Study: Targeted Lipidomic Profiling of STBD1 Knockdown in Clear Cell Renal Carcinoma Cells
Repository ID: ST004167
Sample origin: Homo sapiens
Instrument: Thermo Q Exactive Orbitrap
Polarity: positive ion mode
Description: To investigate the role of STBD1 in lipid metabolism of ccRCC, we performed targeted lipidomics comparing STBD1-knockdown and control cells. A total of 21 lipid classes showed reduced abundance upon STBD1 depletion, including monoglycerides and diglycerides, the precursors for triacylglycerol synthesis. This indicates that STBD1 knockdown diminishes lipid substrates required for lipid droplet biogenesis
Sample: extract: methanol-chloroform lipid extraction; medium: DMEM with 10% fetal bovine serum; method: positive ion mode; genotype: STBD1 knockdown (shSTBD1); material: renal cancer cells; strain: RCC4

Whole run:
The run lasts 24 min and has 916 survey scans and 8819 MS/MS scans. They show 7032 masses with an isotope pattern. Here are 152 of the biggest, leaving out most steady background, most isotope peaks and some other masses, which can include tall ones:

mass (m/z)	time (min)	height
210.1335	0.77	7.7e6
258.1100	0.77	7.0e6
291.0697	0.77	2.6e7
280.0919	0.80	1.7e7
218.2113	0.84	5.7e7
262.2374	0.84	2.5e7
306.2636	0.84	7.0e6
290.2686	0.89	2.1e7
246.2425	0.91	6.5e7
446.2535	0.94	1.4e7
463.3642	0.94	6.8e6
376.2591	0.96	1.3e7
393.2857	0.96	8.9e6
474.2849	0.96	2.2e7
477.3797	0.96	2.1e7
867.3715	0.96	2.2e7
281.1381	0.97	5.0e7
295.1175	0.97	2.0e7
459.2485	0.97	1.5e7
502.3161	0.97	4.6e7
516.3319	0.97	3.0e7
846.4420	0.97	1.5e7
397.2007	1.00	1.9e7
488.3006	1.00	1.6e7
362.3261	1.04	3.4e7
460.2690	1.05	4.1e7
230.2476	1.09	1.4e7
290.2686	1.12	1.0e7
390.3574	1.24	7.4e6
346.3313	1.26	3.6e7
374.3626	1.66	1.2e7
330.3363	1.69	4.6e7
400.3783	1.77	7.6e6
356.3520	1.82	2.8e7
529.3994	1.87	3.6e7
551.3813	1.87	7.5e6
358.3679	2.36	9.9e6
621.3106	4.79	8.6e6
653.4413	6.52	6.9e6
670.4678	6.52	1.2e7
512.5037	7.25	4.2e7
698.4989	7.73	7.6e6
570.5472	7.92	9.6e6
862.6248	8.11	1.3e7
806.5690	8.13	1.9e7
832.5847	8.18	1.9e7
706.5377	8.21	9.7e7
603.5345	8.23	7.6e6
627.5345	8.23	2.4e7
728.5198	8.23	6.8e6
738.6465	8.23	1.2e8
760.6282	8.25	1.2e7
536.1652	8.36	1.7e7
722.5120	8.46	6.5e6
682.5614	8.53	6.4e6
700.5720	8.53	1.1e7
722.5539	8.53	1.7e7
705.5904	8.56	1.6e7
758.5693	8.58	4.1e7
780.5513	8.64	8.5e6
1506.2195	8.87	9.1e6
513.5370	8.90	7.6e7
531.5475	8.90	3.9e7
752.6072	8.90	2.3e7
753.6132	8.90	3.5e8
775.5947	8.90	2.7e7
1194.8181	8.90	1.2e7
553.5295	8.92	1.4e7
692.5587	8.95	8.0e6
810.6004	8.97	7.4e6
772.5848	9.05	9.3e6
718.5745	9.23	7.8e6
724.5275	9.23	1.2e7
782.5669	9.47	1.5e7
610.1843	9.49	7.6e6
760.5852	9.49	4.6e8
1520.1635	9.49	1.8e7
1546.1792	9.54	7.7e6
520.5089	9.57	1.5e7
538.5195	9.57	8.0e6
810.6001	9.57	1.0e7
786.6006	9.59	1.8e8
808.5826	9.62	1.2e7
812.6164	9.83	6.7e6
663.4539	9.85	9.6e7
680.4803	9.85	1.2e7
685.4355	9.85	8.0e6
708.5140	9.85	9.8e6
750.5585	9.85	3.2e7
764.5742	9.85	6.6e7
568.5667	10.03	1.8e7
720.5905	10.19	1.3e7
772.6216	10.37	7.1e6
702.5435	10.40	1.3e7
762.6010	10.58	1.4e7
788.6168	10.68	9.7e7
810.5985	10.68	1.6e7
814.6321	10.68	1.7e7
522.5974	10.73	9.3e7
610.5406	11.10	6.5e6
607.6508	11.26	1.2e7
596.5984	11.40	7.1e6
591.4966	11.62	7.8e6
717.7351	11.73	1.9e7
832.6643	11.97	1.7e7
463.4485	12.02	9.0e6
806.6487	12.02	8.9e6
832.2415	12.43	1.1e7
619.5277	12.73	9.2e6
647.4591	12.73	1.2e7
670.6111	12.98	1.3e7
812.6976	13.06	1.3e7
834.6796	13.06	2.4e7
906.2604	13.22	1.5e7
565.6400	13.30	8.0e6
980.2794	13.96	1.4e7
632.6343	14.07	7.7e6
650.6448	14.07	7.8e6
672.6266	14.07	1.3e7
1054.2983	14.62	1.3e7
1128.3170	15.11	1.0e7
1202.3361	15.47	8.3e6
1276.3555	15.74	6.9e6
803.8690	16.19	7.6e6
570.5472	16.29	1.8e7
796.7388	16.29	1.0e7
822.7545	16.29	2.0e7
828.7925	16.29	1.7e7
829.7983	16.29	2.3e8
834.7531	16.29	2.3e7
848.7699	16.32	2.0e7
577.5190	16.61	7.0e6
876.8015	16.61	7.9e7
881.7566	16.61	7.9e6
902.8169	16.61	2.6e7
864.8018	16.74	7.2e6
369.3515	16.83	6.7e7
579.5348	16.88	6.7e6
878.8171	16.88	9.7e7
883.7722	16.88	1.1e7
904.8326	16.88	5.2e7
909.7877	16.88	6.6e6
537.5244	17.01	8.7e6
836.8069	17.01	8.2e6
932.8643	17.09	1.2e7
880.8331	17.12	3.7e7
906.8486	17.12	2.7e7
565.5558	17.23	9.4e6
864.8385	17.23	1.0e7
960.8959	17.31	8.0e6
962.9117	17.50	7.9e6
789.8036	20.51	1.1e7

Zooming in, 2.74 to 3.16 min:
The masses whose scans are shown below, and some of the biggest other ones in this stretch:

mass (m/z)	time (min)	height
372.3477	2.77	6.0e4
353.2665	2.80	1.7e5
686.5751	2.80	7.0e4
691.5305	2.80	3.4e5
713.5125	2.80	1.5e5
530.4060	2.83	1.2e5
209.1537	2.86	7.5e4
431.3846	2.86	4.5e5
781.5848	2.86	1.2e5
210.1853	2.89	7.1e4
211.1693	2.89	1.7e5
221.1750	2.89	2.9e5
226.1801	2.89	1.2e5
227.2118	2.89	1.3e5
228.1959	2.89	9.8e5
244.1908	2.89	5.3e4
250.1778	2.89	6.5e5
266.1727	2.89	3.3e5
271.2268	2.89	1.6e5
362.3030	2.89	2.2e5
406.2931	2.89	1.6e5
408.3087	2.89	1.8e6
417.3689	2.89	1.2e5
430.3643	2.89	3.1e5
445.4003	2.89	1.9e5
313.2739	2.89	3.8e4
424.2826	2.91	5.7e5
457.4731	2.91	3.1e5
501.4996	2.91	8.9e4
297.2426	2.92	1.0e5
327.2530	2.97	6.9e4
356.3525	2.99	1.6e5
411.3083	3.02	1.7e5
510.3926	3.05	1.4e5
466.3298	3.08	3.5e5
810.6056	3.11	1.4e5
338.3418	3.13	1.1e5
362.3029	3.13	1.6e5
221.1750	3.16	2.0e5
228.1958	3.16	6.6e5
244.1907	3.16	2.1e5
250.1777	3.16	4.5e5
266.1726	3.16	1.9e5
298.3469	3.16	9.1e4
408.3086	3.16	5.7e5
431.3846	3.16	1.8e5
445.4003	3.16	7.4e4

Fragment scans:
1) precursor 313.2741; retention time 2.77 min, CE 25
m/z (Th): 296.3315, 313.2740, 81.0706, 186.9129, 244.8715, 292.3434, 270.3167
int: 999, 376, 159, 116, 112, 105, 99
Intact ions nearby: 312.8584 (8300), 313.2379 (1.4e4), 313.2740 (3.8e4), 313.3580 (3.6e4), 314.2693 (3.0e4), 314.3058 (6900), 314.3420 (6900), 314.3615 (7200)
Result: Best ion formula, uncertain: C19H37O3+. This scan alone may not settle the call. Some main peaks are unassigned, so the spectrum may be mixed. The spectrum may be mixed.

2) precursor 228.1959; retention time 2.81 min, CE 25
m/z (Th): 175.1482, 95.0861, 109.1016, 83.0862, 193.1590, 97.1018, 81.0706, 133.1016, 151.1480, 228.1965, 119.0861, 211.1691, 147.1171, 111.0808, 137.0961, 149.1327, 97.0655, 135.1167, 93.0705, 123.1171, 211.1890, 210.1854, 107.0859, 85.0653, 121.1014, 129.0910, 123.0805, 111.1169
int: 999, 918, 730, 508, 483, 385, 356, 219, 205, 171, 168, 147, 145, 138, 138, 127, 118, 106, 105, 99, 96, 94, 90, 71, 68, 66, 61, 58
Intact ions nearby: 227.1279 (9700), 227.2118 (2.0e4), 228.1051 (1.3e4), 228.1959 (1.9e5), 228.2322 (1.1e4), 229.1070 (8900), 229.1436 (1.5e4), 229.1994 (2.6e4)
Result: The ion is C13H26NO2+.
Peak assignments: 228.1965 precursor | 210.1854 C13H24NO+ (H2O lost) | 193.1590 C13H21O+ (H2O + NH3 lost) | 175.1482 C13H19+ (2 H2O + NH3 lost) | 151.1480 C11H19+ (C2H7NO2 lost) | 149.1327 C11H17+ | 147.1171 C11H15+ | 135.1167 C10H15+ | 133.1016 C10H13+ | 129.0910 C7H13O2+ (C6H13N lost) | 123.1171 C9H15+ (C4H11NO2 lost) | 123.0805 C8H11O+ | 121.1014 C9H13+ | 119.0861 C9H11+ | 111.1169 C8H15+ (C5H11NO2 lost) | 111.0808 C7H11O+ (C6H15NO lost) | 109.1016 C8H13+ (C5H13NO2 lost) | 107.0859 C8H11+ | 97.1018 C7H13+ (C6H13NO2 lost) | 97.0655 C6H9O+ (C7H17NO lost) | 95.0861 C7H11+ (C6H15NO2 lost) | 93.0705 C7H9+ | 85.0653 C5H9O+ (C8H17NO lost) | 83.0862 C6H11+ (C7H15NO2 lost) | 81.0706 C6H9+ (C7H17NO2 lost)

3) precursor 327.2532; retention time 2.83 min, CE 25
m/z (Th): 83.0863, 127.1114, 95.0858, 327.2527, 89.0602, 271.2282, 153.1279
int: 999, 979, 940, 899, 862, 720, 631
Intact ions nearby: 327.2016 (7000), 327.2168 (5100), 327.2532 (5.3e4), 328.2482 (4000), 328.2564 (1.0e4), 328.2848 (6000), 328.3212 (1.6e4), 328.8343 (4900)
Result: The ion is C19H35O4+.
Peak assignments: 327.2527 precursor | 271.2282 C16H31O3+ (C3H4O lost) | 153.1279 C10H17O+ (C9H18O3 lost) | 127.1114 C8H15O+ | 95.0858 C7H11+ | 83.0863 C6H11+

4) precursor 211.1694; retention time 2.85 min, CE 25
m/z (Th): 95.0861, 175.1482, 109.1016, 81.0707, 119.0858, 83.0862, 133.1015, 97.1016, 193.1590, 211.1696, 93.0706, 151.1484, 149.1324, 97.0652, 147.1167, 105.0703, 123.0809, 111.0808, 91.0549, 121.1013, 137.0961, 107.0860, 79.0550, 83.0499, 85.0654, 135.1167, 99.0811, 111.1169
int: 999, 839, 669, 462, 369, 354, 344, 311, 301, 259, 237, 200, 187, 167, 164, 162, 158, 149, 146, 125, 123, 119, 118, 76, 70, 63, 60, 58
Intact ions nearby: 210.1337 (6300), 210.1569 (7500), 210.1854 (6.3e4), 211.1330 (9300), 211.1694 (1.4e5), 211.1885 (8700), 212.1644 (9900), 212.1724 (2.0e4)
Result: Comes out with scan 2, and together they fit one molecule, C13H25NO2, as [M+H]+ there and [M+H-NH3]+ here. That would make the ion C13H23O2+.
Peak assignments: 211.1696 precursor | 193.1590 C13H21O+ (H2O lost) | 175.1482 C13H19+ (2 H2O lost) | 151.1484 C11H19+ (C2H4O2 lost) | 149.1324 C11H17+ (C2H6O2 lost) | 147.1167 C11H15+ | 137.0961 C9H13O+ (C4H10O lost) | 135.1167 C10H15+ (C3H8O2 lost) | 133.1015 C10H13+ | 123.0809 C8H11O+ (C5H12O lost) | 121.1013 C9H13+ (C4H10O2 lost) | 111.1169 C8H15+ (C5H8O2 lost) | 111.0808 C7H11O+ (C6H12O lost) | 109.1016 C8H13+ (C5H10O2 lost) | 107.0860 C8H11+ (C5H12O2 lost) | 105.0703 C8H9+ | 99.0811 C6H11O+ (C7H12O lost) | 97.1016 C7H13+ (C6H10O2 lost) | 97.0652 C6H9O+ (C7H14O lost) | 95.0861 C7H11+ (C6H12O2 lost) | 93.0706 C7H9+ (C6H14O2 lost) | 91.0549 C7H7+ | 85.0654 C5H9O+ (C8H14O lost) | 83.0862 C6H11+ (C7H12O2 lost) | 83.0499 C5H7O+ (C8H16O lost) | 81.0707 C6H9+ (C7H14O2 lost) | 79.0550 C6H7+ (C7H16O2 lost)

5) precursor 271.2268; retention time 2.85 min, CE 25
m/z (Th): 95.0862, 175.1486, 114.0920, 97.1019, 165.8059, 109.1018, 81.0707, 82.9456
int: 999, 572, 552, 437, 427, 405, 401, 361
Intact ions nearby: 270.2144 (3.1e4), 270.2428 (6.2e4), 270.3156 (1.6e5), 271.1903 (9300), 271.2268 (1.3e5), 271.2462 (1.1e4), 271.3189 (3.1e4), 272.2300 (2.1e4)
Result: The ion is C16H31O3+.
Peak assignments: 175.1486 C13H19+ | 109.1018 C8H13+ (C8H18O3 lost) | 97.1019 C7H13+ (C9H18O3 lost) | 95.0862 C7H11+ (C9H20O3 lost) | 81.0707 C6H9+ (C10H22O3 lost)

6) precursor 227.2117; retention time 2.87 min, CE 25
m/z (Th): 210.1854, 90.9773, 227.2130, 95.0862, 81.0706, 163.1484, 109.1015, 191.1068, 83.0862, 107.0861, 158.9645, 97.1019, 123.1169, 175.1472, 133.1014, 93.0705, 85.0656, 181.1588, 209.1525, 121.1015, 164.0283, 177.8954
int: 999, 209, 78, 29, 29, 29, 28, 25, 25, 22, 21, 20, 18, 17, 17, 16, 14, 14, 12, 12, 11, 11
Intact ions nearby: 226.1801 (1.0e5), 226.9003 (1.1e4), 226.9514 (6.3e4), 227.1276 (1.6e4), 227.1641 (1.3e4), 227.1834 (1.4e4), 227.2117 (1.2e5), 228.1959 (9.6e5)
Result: Best ion formula, uncertain: C13H27N2O+. The spectrum may be mixed.
Peak assignments: 227.2130 precursor | 210.1854 C13H24NO+ (NH3 lost)

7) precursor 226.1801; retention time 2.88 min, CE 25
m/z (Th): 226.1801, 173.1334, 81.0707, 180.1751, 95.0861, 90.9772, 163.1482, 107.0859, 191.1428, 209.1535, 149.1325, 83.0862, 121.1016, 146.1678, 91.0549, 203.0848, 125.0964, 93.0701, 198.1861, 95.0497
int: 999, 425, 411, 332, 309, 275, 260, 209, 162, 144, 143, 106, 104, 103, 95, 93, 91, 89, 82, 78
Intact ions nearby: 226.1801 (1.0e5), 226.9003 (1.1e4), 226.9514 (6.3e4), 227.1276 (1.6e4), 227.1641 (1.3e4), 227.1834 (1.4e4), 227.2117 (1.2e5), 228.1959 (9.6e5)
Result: The ion is C13H24NO2+.
Peak assignments: 226.1801 precursor | 198.1861 C12H24NO+ (CO lost) | 180.1751 C12H22N+ (CH2O2 lost) | 173.1334 C13H17+ (2 H2O + NH3 lost) | 163.1482 C12H19+ (CH5NO2 lost) | 149.1325 C11H17+ (C2H7NO2 lost) | 125.0964 C8H13O+ (C5H11NO lost) | 121.1016 C9H13+ (C4H11NO2 lost) | 107.0859 C8H11+ (C5H13NO2 lost) | 95.0861 C7H11+ (C6H13NO2 lost) | 95.0497 C6H7O+ (C7H17NO lost) | 93.0701 C7H9+ (C6H15NO2 lost) | 91.0549 C7H7+ | 83.0862 C6H11+ (C7H13NO2 lost) | 81.0707 C6H9+ (C7H15NO2 lost)

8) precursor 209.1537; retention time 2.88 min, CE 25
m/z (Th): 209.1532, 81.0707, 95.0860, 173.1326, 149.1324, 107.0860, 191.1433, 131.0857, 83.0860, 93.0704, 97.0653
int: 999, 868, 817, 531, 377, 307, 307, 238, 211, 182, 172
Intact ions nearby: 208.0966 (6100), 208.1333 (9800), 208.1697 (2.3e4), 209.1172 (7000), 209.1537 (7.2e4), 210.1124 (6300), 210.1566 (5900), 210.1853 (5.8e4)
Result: The ion is C13H21O2+.
Peak assignments: 209.1532 precursor | 191.1433 C13H19O+ (H2O lost) | 173.1326 C13H17+ (2 H2O lost) | 149.1324 C11H17+ (C2H4O2 lost) | 131.0857 C10H11+ | 107.0860 C8H11+ (C5H10O2 lost) | 97.0653 C6H9O+ (C7H12O lost) | 95.0860 C7H11+ (C6H10O2 lost) | 93.0704 C7H9+ (C6H12O2 lost) | 83.0860 C6H11+ (C7H10O2 lost) | 81.0707 C6H9+ (C7H12O2 lost)

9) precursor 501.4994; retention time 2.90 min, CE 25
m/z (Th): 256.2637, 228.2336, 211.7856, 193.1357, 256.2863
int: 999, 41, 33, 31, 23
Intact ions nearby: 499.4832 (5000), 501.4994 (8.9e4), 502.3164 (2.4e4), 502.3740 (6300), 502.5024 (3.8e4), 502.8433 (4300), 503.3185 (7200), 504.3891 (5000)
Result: Best ion formula, uncertain: C30H65N2O3+.

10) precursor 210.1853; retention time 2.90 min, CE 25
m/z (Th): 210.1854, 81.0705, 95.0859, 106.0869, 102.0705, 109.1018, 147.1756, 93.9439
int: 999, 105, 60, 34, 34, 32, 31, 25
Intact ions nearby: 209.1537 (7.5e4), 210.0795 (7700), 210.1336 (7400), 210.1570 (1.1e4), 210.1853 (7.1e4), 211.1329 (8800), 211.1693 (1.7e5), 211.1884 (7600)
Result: Comes out with scan 2, and the two masses fit one molecule, C13H25NO2, as [M+H]+ there and [M+H-H2O]+ here. The ion is then C13H24NO+.
Peak assignments: 210.1854 precursor | 109.1018 C8H13+ (C5H11NO lost) | 95.0859 C7H11+ (C6H13NO lost) | 81.0705 C6H9+ (C7H15NO lost)

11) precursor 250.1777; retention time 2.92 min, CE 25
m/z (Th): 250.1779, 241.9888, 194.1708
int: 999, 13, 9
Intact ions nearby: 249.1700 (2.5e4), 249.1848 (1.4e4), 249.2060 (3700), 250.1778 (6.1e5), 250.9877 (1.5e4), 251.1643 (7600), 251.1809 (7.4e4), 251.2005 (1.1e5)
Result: Appears at about the same time as scan 2, and together they fit one molecule, C13H25NO2, as [M+H]+ there and [M+Na]+ here. The ion is then C13H25NNaO2+.

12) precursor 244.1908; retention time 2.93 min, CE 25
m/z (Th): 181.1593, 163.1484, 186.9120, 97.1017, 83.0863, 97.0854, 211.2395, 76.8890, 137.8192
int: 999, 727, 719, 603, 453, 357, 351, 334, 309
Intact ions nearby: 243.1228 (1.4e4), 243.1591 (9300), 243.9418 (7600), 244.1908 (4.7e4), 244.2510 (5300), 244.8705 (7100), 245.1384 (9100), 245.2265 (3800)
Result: The ion is C13H26NO3+.
Peak assignments: 181.1593 C12H21O+ (CH5NO2 lost) | 163.1484 C12H19+ | 97.1017 C7H13+ (C6H13NO3 lost) | 83.0863 C6H11+ (C7H15NO3 lost)

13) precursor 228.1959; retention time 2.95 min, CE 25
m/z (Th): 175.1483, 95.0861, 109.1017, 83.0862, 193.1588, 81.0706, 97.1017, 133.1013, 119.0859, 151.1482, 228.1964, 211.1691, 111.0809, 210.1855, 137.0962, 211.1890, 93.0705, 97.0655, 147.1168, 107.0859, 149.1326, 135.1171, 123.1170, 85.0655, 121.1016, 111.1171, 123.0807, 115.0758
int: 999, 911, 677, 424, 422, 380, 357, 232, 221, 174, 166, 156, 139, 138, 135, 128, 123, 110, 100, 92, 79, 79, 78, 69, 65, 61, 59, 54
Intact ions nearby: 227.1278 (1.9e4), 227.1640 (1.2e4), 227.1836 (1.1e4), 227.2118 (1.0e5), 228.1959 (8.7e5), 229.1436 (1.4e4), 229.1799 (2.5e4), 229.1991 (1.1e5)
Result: The ion is C13H26NO2+.
Peak assignments: 228.1964 precursor | 210.1855 C13H24NO+ (H2O lost) | 193.1588 C13H21O+ (H2O + NH3 lost) | 175.1483 C13H19+ (2 H2O + NH3 lost) | 151.1482 C11H19+ (C2H7NO2 lost) | 149.1326 C11H17+ | 147.1168 C11H15+ | 135.1171 C10H15+ | 133.1013 C10H13+ | 123.1170 C9H15+ (C4H11NO2 lost) | 123.0807 C8H11O+ | 121.1016 C9H13+ | 119.0859 C9H11+ | 115.0758 C6H11O2+ (C7H15N lost) | 111.1171 C8H15+ (C5H11NO2 lost) | 111.0809 C7H11O+ (C6H15NO lost) | 109.1017 C8H13+ (C5H13NO2 lost) | 107.0859 C8H11+ | 97.1017 C7H13+ (C6H13NO2 lost) | 97.0655 C6H9O+ (C7H17NO lost) | 95.0861 C7H11+ (C6H15NO2 lost) | 93.0705 C7H9+ | 85.0655 C5H9O+ (C8H17NO lost) | 83.0862 C6H11+ (C7H15NO2 lost) | 81.0706 C6H9+ (C7H17NO2 lost)

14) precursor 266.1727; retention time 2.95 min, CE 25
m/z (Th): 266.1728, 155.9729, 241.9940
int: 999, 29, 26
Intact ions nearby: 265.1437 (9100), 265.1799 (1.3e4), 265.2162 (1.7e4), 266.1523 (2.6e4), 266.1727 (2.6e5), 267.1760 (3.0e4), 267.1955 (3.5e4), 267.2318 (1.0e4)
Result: Best ion formula, uncertain: C13H25NNaO3+. This ion alone may not settle the call.

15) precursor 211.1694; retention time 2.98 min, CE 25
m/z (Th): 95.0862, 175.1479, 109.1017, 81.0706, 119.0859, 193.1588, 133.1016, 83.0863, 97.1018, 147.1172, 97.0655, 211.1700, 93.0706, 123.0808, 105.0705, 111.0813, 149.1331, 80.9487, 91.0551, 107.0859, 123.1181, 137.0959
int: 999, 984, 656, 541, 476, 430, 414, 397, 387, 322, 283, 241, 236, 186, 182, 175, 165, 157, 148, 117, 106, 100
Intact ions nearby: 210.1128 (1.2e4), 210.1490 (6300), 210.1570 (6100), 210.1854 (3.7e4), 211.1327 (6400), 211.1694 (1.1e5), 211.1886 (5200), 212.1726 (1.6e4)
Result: Appears at about the same time as scan 2, and together they fit one molecule, C13H25NO2, as [M+H]+ there and [M+H-NH3]+ here. That would make the ion C13H23O2+.
Peak assignments: 211.1700 precursor | 193.1588 C13H21O+ (H2O lost) | 149.1331 C11H17+ (C2H6O2 lost) | 147.1172 C11H15+ | 137.0959 C9H13O+ (C4H10O lost) | 133.1016 C10H13+ | 123.1181 C9H15+ (C4H8O2 lost) | 123.0808 C8H11O+ (C5H12O lost) | 111.0813 C7H11O+ (C6H12O lost) | 109.1017 C8H13+ (C5H10O2 lost) | 107.0859 C8H11+ (C5H12O2 lost) | 105.0705 C8H9+ | 97.1018 C7H13+ (C6H10O2 lost) | 97.0655 C6H9O+ (C7H14O lost) | 95.0862 C7H11+ (C6H12O2 lost) | 93.0706 C7H9+ (C6H14O2 lost) | 91.0551 C7H7+ | 83.0863 C6H11+ (C7H12O2 lost) | 81.0706 C6H9+ (C7H14O2 lost)

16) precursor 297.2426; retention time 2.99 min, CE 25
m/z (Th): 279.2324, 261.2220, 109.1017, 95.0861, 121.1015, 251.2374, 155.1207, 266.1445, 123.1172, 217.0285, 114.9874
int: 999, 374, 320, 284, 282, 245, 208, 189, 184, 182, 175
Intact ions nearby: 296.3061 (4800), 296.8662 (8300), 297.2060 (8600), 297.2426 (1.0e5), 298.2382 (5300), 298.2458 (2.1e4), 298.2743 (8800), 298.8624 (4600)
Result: The ion is C18H33O3+.
Peak assignments: 279.2324 C18H31O2+ (H2O lost) | 261.2220 C18H29O+ (2 H2O lost) | 251.2374 C17H31O+ (CH2O2 lost) | 123.1172 C9H15+ (C9H18O3 lost) | 121.1015 C9H13+ (C9H20O3 lost) | 109.1017 C8H13+ (C10H20O3 lost) | 95.0861 C7H11+

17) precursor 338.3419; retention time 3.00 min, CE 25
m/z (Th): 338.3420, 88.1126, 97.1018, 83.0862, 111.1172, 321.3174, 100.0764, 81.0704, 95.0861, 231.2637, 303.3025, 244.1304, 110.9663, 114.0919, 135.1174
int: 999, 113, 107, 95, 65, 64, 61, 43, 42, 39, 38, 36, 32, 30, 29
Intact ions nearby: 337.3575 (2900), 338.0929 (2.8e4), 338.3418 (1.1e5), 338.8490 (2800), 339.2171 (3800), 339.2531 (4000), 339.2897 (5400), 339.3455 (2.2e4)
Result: Likely the lipid FA 22:1 amide (C22H43NO, [M+H]+).
Peak assignments: 338.3420 precursor | 321.3174 C22H41O+ (NH3 lost) | 135.1174 C10H15+ | 114.0919 C6H12NO+ | 111.1172 C8H15+ | 100.0764 C5H10NO+ | 97.1018 C7H13+ | 95.0861 C7H11+ | 88.1126 C5H14N+ | 83.0862 C6H11+ | 81.0704 C6H9+

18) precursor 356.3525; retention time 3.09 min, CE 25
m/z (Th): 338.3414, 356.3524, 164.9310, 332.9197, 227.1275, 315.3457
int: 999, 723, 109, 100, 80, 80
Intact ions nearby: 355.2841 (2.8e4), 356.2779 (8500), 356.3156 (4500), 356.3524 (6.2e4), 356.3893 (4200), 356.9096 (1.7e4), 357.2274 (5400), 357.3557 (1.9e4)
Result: Best ion formula, uncertain: C22H46NO2+.

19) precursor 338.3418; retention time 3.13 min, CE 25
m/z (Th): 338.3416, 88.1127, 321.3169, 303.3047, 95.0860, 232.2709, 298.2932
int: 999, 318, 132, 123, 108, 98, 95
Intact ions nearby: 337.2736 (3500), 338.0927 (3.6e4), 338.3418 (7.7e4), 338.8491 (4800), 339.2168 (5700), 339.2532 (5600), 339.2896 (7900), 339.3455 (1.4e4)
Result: The ion is C22H44NO+.
Peak assignments: 338.3416 precursor | 321.3169 C22H41O+ (NH3 lost) | 95.0860 C7H11+ | 88.1127 C5H14N+

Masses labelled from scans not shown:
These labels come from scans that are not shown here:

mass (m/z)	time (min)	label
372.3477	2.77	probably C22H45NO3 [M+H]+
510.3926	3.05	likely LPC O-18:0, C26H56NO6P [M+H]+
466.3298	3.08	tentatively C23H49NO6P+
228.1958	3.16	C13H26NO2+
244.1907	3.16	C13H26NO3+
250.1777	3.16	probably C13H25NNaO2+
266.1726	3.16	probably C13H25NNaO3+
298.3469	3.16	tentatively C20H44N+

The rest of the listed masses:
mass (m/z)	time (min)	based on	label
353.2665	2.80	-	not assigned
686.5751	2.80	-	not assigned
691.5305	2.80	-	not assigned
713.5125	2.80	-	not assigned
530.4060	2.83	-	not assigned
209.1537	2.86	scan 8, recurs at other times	C13H21O2+ (perhaps background, or a peak's tail)
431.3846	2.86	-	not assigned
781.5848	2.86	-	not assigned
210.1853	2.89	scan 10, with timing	probably [M+H-H2O]+ of the molecule that gives 228.1959 (C13H25NO2)
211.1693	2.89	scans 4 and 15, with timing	probably [M+H-NH3]+ of the molecule that gives 228.1959 (C13H25NO2)
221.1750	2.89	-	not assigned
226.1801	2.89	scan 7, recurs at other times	C13H24NO2+ (perhaps background, or a peak's tail)
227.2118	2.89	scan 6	tentatively C13H27N2O+ (the spectrum may be mixed)
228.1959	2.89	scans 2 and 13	C13H26NO2+, which with 250.1778, 210.1853 and 211.1693 fits [M+H]+ of C13H25NO2
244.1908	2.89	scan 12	C13H26NO3+
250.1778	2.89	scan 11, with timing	probably [M+Na]+ of the molecule that gives 228.1959 (C13H25NO2)
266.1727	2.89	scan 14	tentatively C13H25NNaO3+
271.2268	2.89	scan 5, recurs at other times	C16H31O3+ (perhaps background, or a peak's tail)
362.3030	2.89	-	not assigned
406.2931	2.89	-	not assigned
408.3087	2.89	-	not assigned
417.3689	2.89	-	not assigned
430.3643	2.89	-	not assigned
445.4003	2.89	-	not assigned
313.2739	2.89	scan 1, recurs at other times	tentatively C19H37O3+ (the spectrum may be mixed) (perhaps background, or a peak's tail)
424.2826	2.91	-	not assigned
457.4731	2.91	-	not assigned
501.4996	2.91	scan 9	tentatively C30H65N2O3+
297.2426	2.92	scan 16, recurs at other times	C18H33O3+ (perhaps background, or a peak's tail)
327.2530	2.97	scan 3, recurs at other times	C19H35O4+ (perhaps background, or a peak's tail)
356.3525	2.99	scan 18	tentatively C22H46NO2+
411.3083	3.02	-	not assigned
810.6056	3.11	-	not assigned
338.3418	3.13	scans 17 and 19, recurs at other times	likely FA 22:1 amide, C22H43NO [M+H]+, usually a lab contaminant (perhaps background, or a peak's tail)
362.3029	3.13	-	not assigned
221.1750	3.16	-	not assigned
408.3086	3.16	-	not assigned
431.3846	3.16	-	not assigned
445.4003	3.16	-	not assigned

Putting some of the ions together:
- At 2.89 min, 4 masses probably come from one molecule, C13H25NO2: 228.1959 [M+H]+, 250.1778 [M+Na]+, 210.1853 [M+H-H2O]+ and 211.1693 [M+H-NH3]+.